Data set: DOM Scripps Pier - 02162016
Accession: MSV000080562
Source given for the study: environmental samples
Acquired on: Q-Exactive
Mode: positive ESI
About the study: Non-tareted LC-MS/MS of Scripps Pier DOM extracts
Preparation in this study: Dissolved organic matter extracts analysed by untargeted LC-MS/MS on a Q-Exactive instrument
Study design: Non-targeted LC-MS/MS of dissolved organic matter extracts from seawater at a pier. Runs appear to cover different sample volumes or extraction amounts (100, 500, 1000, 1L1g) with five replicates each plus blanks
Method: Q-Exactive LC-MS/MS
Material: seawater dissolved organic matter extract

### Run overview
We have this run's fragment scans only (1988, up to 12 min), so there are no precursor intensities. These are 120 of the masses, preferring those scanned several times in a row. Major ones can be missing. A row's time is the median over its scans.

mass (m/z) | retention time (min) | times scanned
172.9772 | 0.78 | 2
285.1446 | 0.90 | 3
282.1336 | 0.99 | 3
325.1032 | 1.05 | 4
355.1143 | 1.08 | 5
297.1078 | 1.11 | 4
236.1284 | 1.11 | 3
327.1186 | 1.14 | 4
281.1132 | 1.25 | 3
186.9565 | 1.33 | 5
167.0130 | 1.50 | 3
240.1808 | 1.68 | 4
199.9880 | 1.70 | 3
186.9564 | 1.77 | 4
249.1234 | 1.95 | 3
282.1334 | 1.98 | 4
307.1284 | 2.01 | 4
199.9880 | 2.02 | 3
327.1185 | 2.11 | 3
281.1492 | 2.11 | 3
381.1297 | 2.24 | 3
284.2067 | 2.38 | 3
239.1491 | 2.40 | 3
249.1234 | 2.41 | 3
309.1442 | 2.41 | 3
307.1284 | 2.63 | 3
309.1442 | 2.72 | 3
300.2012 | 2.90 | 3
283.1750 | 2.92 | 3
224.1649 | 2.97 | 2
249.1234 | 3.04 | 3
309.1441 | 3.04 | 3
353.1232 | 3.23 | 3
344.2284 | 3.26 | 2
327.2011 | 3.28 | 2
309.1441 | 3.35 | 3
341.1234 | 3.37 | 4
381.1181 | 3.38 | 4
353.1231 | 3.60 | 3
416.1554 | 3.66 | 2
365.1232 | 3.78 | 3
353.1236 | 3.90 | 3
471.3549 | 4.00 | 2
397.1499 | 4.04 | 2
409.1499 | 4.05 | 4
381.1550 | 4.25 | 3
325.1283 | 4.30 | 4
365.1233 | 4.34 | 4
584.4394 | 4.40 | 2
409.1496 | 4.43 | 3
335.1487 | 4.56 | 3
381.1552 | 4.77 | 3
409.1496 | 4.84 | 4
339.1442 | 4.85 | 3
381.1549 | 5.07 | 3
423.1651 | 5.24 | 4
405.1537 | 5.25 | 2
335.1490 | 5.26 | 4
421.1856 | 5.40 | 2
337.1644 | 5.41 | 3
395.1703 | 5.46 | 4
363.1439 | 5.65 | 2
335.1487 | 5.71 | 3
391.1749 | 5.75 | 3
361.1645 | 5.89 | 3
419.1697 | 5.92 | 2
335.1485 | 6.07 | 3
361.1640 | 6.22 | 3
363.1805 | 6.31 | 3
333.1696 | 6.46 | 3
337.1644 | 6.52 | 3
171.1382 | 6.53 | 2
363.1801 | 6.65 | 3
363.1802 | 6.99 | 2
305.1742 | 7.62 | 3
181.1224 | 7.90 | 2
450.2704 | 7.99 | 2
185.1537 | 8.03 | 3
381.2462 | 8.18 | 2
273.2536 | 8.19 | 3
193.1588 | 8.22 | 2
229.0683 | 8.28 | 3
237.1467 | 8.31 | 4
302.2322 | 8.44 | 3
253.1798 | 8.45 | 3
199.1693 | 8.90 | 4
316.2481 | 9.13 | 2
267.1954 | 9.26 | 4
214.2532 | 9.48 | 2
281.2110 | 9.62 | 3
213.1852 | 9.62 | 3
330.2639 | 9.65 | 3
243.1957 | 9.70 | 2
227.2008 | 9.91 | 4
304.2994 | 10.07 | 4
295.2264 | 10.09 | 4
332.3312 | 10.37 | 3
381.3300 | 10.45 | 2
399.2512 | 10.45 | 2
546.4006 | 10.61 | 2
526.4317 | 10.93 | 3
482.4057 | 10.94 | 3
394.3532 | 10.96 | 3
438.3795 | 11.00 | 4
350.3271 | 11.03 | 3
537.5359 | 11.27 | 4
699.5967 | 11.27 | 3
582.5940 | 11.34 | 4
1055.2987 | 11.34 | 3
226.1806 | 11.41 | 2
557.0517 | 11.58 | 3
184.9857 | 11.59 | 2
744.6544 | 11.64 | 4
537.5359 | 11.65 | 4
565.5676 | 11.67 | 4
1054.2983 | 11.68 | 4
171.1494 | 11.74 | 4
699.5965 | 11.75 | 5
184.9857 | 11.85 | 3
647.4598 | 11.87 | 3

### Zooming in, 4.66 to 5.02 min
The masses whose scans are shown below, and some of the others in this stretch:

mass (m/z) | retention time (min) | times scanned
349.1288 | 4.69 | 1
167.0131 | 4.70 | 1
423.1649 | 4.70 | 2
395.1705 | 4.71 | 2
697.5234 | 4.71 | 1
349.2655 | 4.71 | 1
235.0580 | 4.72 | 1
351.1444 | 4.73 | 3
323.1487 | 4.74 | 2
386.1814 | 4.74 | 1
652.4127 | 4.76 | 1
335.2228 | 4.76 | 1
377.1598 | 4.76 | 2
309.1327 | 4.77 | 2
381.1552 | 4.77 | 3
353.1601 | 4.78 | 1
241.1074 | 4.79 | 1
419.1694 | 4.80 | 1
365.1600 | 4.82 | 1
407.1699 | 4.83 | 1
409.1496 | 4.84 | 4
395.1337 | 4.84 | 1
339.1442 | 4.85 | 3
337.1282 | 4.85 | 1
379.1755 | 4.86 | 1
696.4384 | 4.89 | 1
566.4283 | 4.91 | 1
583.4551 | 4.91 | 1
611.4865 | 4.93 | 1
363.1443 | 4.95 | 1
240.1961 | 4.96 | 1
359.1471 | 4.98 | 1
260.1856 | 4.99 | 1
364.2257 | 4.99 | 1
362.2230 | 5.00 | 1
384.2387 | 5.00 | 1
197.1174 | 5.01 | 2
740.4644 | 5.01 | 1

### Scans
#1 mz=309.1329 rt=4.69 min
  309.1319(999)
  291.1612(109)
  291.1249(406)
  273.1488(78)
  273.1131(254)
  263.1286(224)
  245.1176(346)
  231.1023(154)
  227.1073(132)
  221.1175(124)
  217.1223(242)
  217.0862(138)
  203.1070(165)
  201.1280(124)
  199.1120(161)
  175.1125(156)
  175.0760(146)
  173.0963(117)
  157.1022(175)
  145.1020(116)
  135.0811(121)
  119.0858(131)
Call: Losses from the precursor: 2 H2O to 273.1131, CH2O2 to 263.1286, CH2O2 + H2O to 245.1176. Low-mass fragments fit 157.1022 C12H13+, 145.1020 C11H13+, 135.0811 C9H11O+, 119.0858 C9H11+.

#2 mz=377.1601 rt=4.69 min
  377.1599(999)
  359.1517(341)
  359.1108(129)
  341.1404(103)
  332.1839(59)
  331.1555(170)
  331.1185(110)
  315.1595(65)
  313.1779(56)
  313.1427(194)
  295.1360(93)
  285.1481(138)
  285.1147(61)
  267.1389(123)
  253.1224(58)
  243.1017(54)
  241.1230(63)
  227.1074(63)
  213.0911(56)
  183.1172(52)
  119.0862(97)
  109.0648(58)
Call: Ion C20H25O7+, likely [M+H]+ of C20H24O7; structure open. Likely class: Prenol lipids.
Assigned peaks: 377.1599 = C20H25O7+ (precursor) | 341.1404 = C20H21O5+ | 331.1555 = C19H23O5+ | 331.1185 = C18H19O6+ | 315.1595 = C19H23O4+ | 313.1427 = C19H21O4+ | 285.1481 = C18H21O3+ | 267.1389 = C18H19O2+ | 253.1224 = C17H17O2+ | 243.1017 = C15H15O3+ | 241.1230 = C16H17O2+ | 227.1074 = C15H15O2+ | 213.0911 = C14H13O2+ | 183.1172 = C14H15+ | 119.0862 = C9H11+ | 109.0648 = C7H9O+
Chance of each structure for C20H24O7 [M+H]+: Ailanthone, C=C1C(O)C2(O)OCC34C(CC5C(C)=CC(=O)C(O)C5(C)C23)OC(=O)CC14 0.28 | Shinjudilactone, CC1=CC(=O)C(O)C2(C)C1CC1OC(=O)CC3C(C)C4(O)C(=O)OCC13C42 0.12 | C=C1C(O)C2(O)OCC34C(CC5C(C)CC(=O)C(=O)C5(C)C23)OC(=O)CC14 0.05 | none of these 0.55

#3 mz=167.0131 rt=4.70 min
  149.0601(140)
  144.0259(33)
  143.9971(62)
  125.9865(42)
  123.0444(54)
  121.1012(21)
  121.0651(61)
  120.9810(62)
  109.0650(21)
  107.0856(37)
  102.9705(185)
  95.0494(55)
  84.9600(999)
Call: Reads as inorganic or metal-containing ion.

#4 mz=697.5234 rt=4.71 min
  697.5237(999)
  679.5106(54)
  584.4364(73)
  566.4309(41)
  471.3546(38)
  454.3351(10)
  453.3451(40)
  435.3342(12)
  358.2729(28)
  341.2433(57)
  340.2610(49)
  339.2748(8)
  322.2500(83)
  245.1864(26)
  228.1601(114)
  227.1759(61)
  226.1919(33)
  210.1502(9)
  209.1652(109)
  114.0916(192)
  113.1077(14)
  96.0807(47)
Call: Likely NCCCCCC(=O)NCCCCCC(=O)NCCCCCC(=O)NCCCCCC(=O)NCCCCCC(=O)NCCCCCC(=O)O (C36H68N6O7, [M+H]+).
Assigned peaks: 697.5237 = C36H69N6O7+ (precursor) | 679.5106 = C36H67N6O6+ | 471.3546 = C24H47N4O5+ | 453.3451 = C24H45N4O4+ | 341.2433 = C18H33N2O4+ | 340.2610 = C18H34N3O3+ | 322.2500 = C18H32N3O2+ | 245.1864 = C12H25N2O3+ | 228.1601 = C12H22NO3+ | 227.1759 = C12H23N2O2+ | 226.1919 = C12H24N3O+ | 210.1502 = C12H20NO2+ | 209.1652 = C12H21N2O+ | 114.0916 = C6H12NO+ | 113.1077 = C6H13N2+ | 96.0807 = C6H10N+
Chance of each structure for C36H68N6O7 [M+H]+: NCCCCCC(=O)NCCCCCC(=O)NCCCCCC(=O)NCCCCCC(=O)NCCCCCC(=O)NCCCCCC(=O)O 0.79 | none of these 0.21

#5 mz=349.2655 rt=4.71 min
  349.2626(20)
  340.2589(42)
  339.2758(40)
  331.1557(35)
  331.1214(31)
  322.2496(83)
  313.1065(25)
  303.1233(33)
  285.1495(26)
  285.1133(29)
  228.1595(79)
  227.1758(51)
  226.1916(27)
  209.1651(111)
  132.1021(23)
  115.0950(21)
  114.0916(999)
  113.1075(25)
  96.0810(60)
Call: Low-mass fragments fit 114.0916 C6H12NO+, 96.0810 C6H10N+.

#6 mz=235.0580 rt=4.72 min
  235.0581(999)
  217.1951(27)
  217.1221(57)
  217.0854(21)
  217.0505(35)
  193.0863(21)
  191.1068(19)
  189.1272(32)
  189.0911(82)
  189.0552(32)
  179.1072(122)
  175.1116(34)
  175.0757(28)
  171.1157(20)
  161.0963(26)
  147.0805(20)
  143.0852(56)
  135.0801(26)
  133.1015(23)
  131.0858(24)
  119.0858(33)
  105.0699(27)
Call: The ion is C10H12NaO5+. Another ion of the same compound would help confirm this.

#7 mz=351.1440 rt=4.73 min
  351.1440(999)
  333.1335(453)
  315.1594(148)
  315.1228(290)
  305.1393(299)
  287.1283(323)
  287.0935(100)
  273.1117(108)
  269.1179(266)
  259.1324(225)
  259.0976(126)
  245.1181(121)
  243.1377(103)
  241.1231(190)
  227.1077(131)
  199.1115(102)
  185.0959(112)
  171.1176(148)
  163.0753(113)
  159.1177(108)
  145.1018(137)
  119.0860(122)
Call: The ion is C18H23O7+.
Assigned peaks: 351.1440 = C18H23O7+ (precursor) | 333.1335 = C18H21O6+ | 315.1228 = C18H19O5+ | 305.1393 = C17H21O5+ | 287.1283 = C17H19O4+ | 273.1117 = C16H17O4+ | 269.1179 = C17H17O3+ | 259.1324 = C16H19O3+ | 259.0976 = C15H15O4+ | 245.1181 = C15H17O3+ | 243.1377 = C16H19O2+ | 241.1231 = C16H17O2+ | 227.1077 = C15H15O2+ | 199.1115 = C14H15O+ | 185.0959 = C13H13O+ | 171.1176 = C13H15+ | 163.0753 = C10H11O2+ | 159.1177 = C12H15+ | 145.1018 = C11H13+ | 119.0860 = C9H11+

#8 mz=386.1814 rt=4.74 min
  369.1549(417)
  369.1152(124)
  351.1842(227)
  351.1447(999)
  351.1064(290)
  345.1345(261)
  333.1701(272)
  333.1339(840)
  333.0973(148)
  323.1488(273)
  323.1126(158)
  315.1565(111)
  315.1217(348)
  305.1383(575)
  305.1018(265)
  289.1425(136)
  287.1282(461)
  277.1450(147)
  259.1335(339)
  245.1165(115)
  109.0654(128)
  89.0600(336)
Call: Ion C18H28NO8+, likely [M+NH4]+ of C18H24O8; structure open.
Assigned peaks: 369.1549 = C18H25O8+ | 351.1447 = C18H23O7+ | 333.1339 = C18H21O6+ | 323.1488 = C17H23O6+ | 323.1126 = C16H19O7+ | 305.1383 = C17H21O5+ | 305.1018 = C16H17O6+ | 287.1282 = C17H19O4+ | 277.1450 = C16H21O4+ | 259.1335 = C16H19O3+ | 109.0654 = C7H9O+ | 89.0600 = C4H9O2+

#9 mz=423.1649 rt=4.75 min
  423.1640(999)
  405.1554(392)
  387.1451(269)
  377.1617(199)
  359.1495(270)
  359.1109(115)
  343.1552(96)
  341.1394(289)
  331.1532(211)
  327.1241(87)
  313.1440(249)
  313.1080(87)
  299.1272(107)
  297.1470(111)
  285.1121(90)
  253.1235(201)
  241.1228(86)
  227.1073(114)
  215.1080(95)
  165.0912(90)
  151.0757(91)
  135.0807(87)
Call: Ion C21H27O9+, likely [M+H]+ of C21H26O9; structure open.
Assigned peaks: 423.1640 = C21H27O9+ (precursor) | 405.1554 = C21H25O8+ | 387.1451 = C21H23O7+ | 377.1617 = C20H25O7+ | 359.1495 = C20H23O6+ | 343.1552 = C20H23O5+ | 341.1394 = C20H21O5+ | 331.1532 = C19H23O5+ | 327.1241 = C19H19O5+ | 313.1440 = C19H21O4+ | 313.1080 = C18H17O5+ | 299.1272 = C18H19O4+ | 285.1121 = C17H17O4+ | 253.1235 = C17H17O2+ | 241.1228 = C16H17O2+ | 227.1073 = C15H15O2+ | 215.1080 = C14H15O2+ | 165.0912 = C10H13O2+ | 151.0757 = C9H11O2+ | 135.0807 = C9H11O+

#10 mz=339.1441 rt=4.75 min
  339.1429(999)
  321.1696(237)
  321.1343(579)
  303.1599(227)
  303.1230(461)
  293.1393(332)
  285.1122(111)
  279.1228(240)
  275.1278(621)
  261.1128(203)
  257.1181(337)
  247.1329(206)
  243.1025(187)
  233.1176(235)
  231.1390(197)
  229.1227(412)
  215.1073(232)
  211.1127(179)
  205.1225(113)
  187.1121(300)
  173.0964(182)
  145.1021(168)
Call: Ion C17H23O7+, likely [M+H]+ of C17H22O7; structure open.
Assigned peaks: 339.1429 = C17H23O7+ (precursor) | 321.1343 = C17H21O6+ | 303.1230 = C17H19O5+ | 293.1393 = C16H21O5+ | 285.1122 = C17H17O4+ | 279.1228 = C15H19O5+ | 275.1278 = C16H19O4+ | 261.1128 = C15H17O4+ | 257.1181 = C16H17O3+ | 247.1329 = C15H19O3+ | 243.1025 = C15H15O3+ | 233.1176 = C14H17O3+ | 231.1390 = C15H19O2+ | 229.1227 = C15H17O2+ | 215.1073 = C14H15O2+ | 211.1127 = C15H15O+ | 205.1225 = C13H17O2+ | 187.1121 = C13H15O+ | 173.0964 = C12H13O+ | 145.1021 = C11H13+

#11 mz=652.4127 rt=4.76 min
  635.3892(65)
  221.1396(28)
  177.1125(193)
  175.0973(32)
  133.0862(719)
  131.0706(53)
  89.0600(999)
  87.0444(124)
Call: Level 3: C28H58O15 | [M+NH4]+ | HO-PEG14-OH or isomer | OCCOCCOCCOCCOCCOCCOCCOCCOCCOCCOCCOCCOCCOCCO.
Assigned peaks: 221.1396 = C10H21O5+ | 177.1125 = C8H17O4+ | 175.0973 = C8H15O4+ | 133.0862 = C6H13O3+ | 131.0706 = C6H11O3+ | 89.0600 = C4H9O2+ | 87.0444 = C4H7O2+

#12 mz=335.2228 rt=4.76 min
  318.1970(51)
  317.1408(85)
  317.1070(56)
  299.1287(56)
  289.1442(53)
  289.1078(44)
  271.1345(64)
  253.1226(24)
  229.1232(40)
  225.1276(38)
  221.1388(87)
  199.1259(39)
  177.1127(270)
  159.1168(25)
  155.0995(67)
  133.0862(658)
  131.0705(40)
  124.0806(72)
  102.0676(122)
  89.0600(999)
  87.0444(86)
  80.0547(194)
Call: Ion C20H31O4+, likely [M+H]+ of C20H30O4; structure open.
Assigned peaks: 131.0705 = C6H11O3+ | 87.0444 = C4H7O2+
Chance of each structure for C20H30O4 [M+H]+: Prostaglandin J2, CCCCCC(O)C=CC1C(=O)C=CC1CC=CCCCC(=O)O 0.27 | none of these 0.73

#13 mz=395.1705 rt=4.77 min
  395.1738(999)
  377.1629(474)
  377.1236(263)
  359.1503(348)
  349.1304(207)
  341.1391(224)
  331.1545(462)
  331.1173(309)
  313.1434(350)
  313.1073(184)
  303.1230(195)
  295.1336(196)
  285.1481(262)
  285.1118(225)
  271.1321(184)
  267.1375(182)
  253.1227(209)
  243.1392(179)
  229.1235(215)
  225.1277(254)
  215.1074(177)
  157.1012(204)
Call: Losses from the precursor: 2 H2O to 359.1503, 3 H2O to 341.1391, CH2O2 + H2O to 331.1545, C6H12O6 to 215.1074. Low-mass fragments fit 157.1012 C12H13+.

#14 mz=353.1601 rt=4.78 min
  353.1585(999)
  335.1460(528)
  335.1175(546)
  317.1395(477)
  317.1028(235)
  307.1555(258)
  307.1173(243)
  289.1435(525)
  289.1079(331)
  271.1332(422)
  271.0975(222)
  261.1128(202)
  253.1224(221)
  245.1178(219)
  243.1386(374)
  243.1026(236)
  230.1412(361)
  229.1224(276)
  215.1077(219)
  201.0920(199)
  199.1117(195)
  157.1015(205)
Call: Ion C18H25O7+, likely [M+H]+ of C18H24O7; structure open.
Assigned peaks: 353.1585 = C18H25O7+ (precursor) | 317.1395 = C18H21O5+ | 307.1555 = C17H23O5+ | 307.1173 = C16H19O6+ | 289.1435 = C17H21O4+ | 289.1079 = C16H17O5+ | 271.1332 = C17H19O3+ | 271.0975 = C16H15O4+ | 261.1128 = C15H17O4+ | 253.1224 = C17H17O2+ | 245.1178 = C15H17O3+ | 243.1386 = C16H19O2+ | 243.1026 = C15H15O3+ | 229.1224 = C15H17O2+ | 215.1077 = C14H15O2+ | 201.0920 = C13H13O2+ | 199.1117 = C14H15O+ | 157.1015 = C12H13+

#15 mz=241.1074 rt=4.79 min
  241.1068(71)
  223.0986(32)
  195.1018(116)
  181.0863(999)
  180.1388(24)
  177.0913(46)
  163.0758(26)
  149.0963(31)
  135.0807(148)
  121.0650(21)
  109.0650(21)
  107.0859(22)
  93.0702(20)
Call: Ion C12H17O5+, likely [M+H]+ of C12H16O5; structure open.
Assigned peaks: 241.1068 = C12H17O5+ (precursor) | 195.1018 = C11H15O3+ | 181.0863 = C10H13O3+ | 177.0913 = C11H13O2+ | 135.0807 = C9H11O+

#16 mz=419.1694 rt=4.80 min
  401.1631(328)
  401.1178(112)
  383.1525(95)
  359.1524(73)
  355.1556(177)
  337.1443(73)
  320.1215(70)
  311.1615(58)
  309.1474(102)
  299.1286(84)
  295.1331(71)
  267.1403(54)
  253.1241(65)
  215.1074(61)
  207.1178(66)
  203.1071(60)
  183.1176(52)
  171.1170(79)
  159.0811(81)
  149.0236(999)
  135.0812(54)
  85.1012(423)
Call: Low-mass fragments fit 171.1170 C13H15+, 135.0812 C9H11O+, 85.1012 C6H13+.

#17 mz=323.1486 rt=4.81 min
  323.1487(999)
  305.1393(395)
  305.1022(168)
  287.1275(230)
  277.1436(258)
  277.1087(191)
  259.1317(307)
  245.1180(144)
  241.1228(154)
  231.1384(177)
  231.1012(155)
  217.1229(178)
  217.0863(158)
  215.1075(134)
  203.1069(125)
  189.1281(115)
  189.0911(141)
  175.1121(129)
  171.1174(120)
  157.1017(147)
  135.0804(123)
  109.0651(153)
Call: Ion C17H23O6+, likely [M+H]+ of C17H22O6; structure open.
Assigned peaks: 323.1487 = C17H23O6+ (precursor) | 305.1393 = C17H21O5+ | 287.1275 = C17H19O4+ | 277.1436 = C16H21O4+ | 277.1087 = C15H17O5+ | 245.1180 = C15H17O3+ | 241.1228 = C16H17O2+ | 231.1384 = C15H19O2+ | 231.1012 = C14H15O3+ | 217.1229 = C14H17O2+ | 217.0863 = C13H13O3+ | 215.1075 = C14H15O2+ | 203.1069 = C13H15O2+ | 189.1281 = C13H17O+ | 189.0911 = C12H13O2+ | 175.1121 = C12H15O+ | 171.1174 = C13H15+ | 157.1017 = C12H13+ | 135.0804 = C9H11O+ | 109.0651 = C7H9O+
Chance of each structure for C17H22O6 [M+H]+: Cochliospicin A, CCC1(C)C(=O)C2=C(C(=O)C13CC(O)C(=O)O3)C(C)C(C)OC2 0.15 | CC1CCC23C4C(=O)OC2(OC2OC(=O)C4C2(C)C3(C)C)C1O 0.07 | none of these 0.78

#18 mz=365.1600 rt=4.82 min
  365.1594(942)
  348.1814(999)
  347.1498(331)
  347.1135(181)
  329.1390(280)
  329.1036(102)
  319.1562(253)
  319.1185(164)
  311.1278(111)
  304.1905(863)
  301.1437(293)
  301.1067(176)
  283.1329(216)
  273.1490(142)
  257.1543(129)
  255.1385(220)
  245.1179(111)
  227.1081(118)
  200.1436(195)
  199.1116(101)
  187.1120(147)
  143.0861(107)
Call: Ion C19H25O7+, likely [M+H]+ of C19H24O7; structure open.
Assigned peaks: 365.1594 = C19H25O7+ (precursor) | 347.1498 = C19H23O6+ | 329.1390 = C19H21O5+ | 319.1185 = C17H19O6+ | 311.1278 = C19H19O4+ | 301.1437 = C18H21O4+ | 301.1067 = C17H17O5+ | 283.1329 = C18H19O3+ | 273.1490 = C17H21O3+ | 257.1543 = C17H21O2+ | 255.1385 = C17H19O2+ | 245.1179 = C15H17O3+ | 227.1081 = C15H15O2+ | 199.1116 = C14H15O+ | 187.1120 = C13H15O+ | 143.0861 = C11H11+

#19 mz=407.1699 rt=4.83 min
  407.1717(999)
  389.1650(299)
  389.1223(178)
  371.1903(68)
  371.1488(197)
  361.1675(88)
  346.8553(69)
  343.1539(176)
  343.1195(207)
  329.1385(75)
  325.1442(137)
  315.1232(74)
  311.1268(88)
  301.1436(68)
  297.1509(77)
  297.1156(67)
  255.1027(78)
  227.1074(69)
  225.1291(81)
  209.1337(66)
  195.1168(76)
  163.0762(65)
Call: The ion is C21H27O8+.
Assigned peaks: 407.1717 = C21H27O8+ (precursor) | 371.1488 = C21H23O6+ | 343.1539 = C20H23O5+ | 343.1195 = C19H19O6+ | 329.1385 = C19H21O5+ | 325.1442 = C20H21O4+ | 315.1232 = C18H19O5+ | 301.1436 = C18H21O4+ | 255.1027 = C16H15O3+ | 227.1074 = C15H15O2+ | 209.1337 = C16H17+ | 195.1168 = C15H15+ | 163.0762 = C10H11O2+

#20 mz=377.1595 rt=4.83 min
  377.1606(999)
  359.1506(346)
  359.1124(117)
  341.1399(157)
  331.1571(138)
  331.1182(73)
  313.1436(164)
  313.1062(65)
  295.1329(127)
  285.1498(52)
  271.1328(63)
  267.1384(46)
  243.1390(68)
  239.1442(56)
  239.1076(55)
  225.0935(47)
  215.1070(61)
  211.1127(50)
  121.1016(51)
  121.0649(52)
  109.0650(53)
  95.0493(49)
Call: The ion is C20H25O7+.
Assigned peaks: 377.1606 = C20H25O7+ (precursor) | 359.1506 = C20H23O6+ | 341.1399 = C20H21O5+ | 331.1182 = C18H19O6+ | 313.1436 = C19H21O4+ | 295.1329 = C19H19O3+ | 285.1498 = C18H21O3+ | 271.1328 = C17H19O3+ | 267.1384 = C18H19O2+ | 243.1390 = C16H19O2+ | 239.1442 = C17H19O+ | 239.1076 = C16H15O2+ | 215.1070 = C14H15O2+ | 211.1127 = C15H15O+ | 121.1016 = C9H13+ | 121.0649 = C8H9O+ | 109.0650 = C7H9O+ | 95.0493 = C6H7O+

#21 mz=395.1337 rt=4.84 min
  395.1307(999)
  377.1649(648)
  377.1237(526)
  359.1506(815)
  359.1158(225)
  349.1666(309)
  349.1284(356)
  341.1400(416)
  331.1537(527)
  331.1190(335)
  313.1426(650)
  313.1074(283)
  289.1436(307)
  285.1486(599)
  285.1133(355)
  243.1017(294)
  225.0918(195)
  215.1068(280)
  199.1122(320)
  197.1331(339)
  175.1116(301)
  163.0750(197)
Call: Losses from the precursor: H2O to 377.1237, CH2O2 to 349.1284, CH2O2 + H2O to 331.1190.

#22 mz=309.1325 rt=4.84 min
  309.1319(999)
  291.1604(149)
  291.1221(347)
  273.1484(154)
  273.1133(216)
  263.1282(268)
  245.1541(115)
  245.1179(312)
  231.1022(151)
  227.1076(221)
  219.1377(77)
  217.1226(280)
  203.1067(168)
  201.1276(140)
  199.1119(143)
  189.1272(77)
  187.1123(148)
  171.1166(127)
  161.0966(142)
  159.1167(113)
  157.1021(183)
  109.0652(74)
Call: Losses from the precursor: H2O to 291.1221, CH2O2 to 263.1282. Formula candidates: C16H21O6+ 0.88. If right, neutral C16H20O6, [M+H]+. Under C16H21O6+: fragment formulas: 291.1221 C16H19O5+, 273.1133 C16H17O4+, 263.1282 C15H19O4+, 245.1179 C15H17O3+, 231.1022 C14H15O3+, 227.1076 C15H15O2+, 219.1377 C14H19O2+, 217.1226 C14H17O2+, 203.1067 C13H15O2+, 201.1276 C14H17O+, 199.1119 C14H15O+, 189.1272 C13H17O+, 187.1123 C13H15O+, 171.1166 C13H15+, 161.0966 C11H13O+, 159.1167 C12H15+, 157.1021 C12H13+, 109.0652 C7H9O+. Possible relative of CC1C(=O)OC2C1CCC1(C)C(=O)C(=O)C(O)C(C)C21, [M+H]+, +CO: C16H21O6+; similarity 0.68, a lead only.

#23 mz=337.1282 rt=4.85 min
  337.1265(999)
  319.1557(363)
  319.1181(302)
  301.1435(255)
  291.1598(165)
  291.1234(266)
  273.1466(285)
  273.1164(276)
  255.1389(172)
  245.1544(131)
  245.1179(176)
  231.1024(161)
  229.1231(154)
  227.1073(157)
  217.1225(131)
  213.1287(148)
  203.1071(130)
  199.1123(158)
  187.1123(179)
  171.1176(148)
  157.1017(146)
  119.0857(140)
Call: Losses from the precursor: H2O to 319.1181, CH2O2 to 291.1234. Low-mass fragments fit 171.1176 C13H15+, 157.1017 C12H13+, 119.0857 C9H11+.

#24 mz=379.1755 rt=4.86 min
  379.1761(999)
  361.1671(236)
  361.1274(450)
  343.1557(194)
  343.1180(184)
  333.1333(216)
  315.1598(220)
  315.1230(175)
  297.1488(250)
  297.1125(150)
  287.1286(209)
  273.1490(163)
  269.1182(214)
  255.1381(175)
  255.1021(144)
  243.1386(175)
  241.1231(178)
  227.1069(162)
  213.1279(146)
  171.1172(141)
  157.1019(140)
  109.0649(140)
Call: Ion C20H27O7+, likely [M+H]+ of C20H26O7; structure open.
Assigned peaks: 379.1761 = C20H27O7+ (precursor) | 343.1557 = C20H23O5+ | 333.1333 = C18H21O6+ | 315.1598 = C19H23O4+ | 315.1230 = C18H19O5+ | 297.1488 = C19H21O3+ | 297.1125 = C18H17O4+ | 287.1286 = C17H19O4+ | 273.1490 = C17H21O3+ | 269.1182 = C17H17O3+ | 255.1381 = C17H19O2+ | 243.1386 = C16H19O2+ | 241.1231 = C16H17O2+ | 227.1069 = C15H15O2+ | 213.1279 = C15H17O+ | 171.1172 = C13H15+ | 157.1019 = C12H13+ | 109.0649 = C7H9O+

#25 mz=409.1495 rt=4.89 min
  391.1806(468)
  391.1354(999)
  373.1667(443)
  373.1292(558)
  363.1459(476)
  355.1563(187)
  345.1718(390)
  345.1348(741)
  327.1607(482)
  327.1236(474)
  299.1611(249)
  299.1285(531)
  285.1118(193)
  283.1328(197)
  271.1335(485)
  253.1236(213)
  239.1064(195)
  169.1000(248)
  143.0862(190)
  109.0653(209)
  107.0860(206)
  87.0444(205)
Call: Losses from the precursor: 2 H2O to 373.1292, CH2O2 + H2O to 345.1348. Low-mass fragments fit 143.0862 C11H11+, 109.0653 C7H9O+, 107.0860 C8H11+, 87.0444 C4H7O2+.

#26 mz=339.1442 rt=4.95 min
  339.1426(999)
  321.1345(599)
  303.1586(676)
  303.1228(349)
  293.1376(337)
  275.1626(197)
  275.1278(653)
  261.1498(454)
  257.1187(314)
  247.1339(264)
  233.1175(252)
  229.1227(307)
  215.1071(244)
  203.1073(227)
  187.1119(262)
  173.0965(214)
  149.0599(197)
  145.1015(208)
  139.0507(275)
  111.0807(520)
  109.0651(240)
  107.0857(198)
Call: Ion C17H23O7+, likely [M+H]+ of C17H22O7; structure open.
Assigned peaks: 339.1426 = C17H23O7+ (precursor) | 321.1345 = C17H21O6+ | 303.1228 = C17H19O5+ | 293.1376 = C16H21O5+ | 275.1278 = C16H19O4+ | 261.1498 = C16H21O3+ | 257.1187 = C16H17O3+ | 247.1339 = C15H19O3+ | 233.1175 = C14H17O3+ | 229.1227 = C15H17O2+ | 215.1071 = C14H15O2+ | 203.1073 = C13H15O2+ | 187.1119 = C13H15O+ | 173.0965 = C12H13O+ | 149.0599 = C9H9O2+ | 145.1015 = C11H13+ | 111.0807 = C7H11O+ | 109.0651 = C7H9O+ | 107.0857 = C8H11+

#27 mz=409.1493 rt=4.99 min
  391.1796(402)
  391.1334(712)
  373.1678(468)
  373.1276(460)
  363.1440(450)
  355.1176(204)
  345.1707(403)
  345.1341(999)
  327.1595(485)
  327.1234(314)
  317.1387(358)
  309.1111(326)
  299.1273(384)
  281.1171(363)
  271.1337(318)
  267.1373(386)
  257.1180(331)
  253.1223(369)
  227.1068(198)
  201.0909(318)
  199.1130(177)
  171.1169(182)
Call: [M+H]+ of C20H24O9; a weak lead is Eurycomanone, C=C1C(O)C2(O)OCC34C(CC5C(C)=CC(=O)C(O)C5(C)C23)OC(=O)C(O)C14O or something close to it.
Assigned peaks: 373.1276 = C20H21O7+ | 363.1440 = C19H23O7+ | 355.1176 = C20H19O6+ | 345.1341 = C19H21O6+ | 327.1234 = C19H19O5+ | 317.1387 = C18H21O5+ | 299.1273 = C18H19O4+ | 281.1171 = C18H17O3+ | 271.1337 = C17H19O3+ | 257.1180 = C16H17O3+ | 253.1223 = C17H17O2+ | 227.1068 = C15H15O2+ | 201.0909 = C13H13O2+ | 199.1130 = C14H15O+ | 171.1169 = C13H15+
Chance of each structure for C20H24O9 [M+H]+: Eurycomanone, C=C1C(O)C2(O)OCC34C(CC5C(C)=CC(=O)C(O)C5(C)C23)OC(=O)C(O)C14O 0.15 | CC1C(=O)OC2C(O)C34C5CC(C(C)(C)C)C36CC(=O)OC6OC4(C(=O)O5)C12O 0.07 | CC1=CC(=O)C(O)C2(C)C1CC1OC(=O)C(O)C3(O)C(C)C4(O)C(=O)OCC13C42 0.04 | none of these 0.74

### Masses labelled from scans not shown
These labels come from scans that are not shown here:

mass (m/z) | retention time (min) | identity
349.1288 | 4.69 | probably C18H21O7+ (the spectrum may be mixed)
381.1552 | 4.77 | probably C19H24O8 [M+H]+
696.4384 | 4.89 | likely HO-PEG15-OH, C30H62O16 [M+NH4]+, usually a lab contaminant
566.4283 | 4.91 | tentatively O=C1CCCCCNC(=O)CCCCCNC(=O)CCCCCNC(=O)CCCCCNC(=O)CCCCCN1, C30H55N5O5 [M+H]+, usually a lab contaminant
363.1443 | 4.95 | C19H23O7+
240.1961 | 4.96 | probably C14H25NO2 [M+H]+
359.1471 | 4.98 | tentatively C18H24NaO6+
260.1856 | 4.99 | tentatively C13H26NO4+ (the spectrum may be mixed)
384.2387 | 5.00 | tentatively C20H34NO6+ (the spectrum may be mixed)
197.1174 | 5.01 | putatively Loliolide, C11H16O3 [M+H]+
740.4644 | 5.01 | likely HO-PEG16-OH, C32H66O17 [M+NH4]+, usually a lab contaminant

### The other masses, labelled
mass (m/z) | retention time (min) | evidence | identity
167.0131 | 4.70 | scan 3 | probably an inorganic or metal-containing ion
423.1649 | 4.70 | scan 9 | probably C21H26O9 [M+H]+
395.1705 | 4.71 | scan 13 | not assigned
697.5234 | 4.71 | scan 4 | likely NCCCCCC(=O)NCCCCCC(=O)NCCCCCC(=O)NCCCCCC(=O)NCCCCCC(=O)NCCCCCC(=O)O, C36H68N6O7 [M+H]+, usually a lab contaminant
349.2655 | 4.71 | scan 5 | not assigned
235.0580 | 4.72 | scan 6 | probably C10H12NaO5+
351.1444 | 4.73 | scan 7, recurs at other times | C18H23O7+ (perhaps background, or a peak's tail)
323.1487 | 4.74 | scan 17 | probably C17H22O6 [M+H]+
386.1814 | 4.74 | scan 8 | probably C18H24O8 [M+NH4]+
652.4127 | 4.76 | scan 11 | tentatively HO-PEG14-OH or an isomer, C28H58O15 [M+NH4]+, usually a lab contaminant
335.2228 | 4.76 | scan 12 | probably C20H30O4 [M+H]+
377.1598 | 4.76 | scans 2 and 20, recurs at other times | probably C20H24O7 [M+H]+ (perhaps background, or a peak's tail)
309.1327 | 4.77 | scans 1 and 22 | not assigned
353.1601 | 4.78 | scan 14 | probably C18H24O7 [M+H]+
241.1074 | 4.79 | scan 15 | probably C12H16O5 [M+H]+
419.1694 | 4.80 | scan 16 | not assigned
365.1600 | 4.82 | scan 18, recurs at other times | probably C19H24O7 [M+H]+ (perhaps background, or a peak's tail)
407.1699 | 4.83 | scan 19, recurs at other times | C21H27O8+ (perhaps background, or a peak's tail)
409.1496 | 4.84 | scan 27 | tentatively Eurycomanone or an isomer, C20H24O9 [M+H]+
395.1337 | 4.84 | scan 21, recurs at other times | not assigned (perhaps background, or a peak's tail)
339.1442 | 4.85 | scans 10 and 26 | probably C17H22O7 [M+H]+
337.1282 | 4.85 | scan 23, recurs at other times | not assigned (perhaps background, or a peak's tail)
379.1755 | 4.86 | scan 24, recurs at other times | probably C20H26O7 [M+H]+ (perhaps background, or a peak's tail)
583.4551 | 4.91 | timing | probably [M+NH4]+ of the molecule that gives 566.4283 (C30H55N5O5), usually a lab contaminant
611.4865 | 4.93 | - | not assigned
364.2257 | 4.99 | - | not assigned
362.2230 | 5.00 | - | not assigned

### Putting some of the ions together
- At 4.91 min, 2 masses probably come from one molecule, tentatively O=C1CCCCCNC(=O)CCCCCNC(=O)CCCCCNC(=O)CCCCCNC(=O)CCCCCN1 (C30H55N5O5), usually a lab contaminant: 566.4283 [M+H]+ and 583.4551 [M+NH4]+.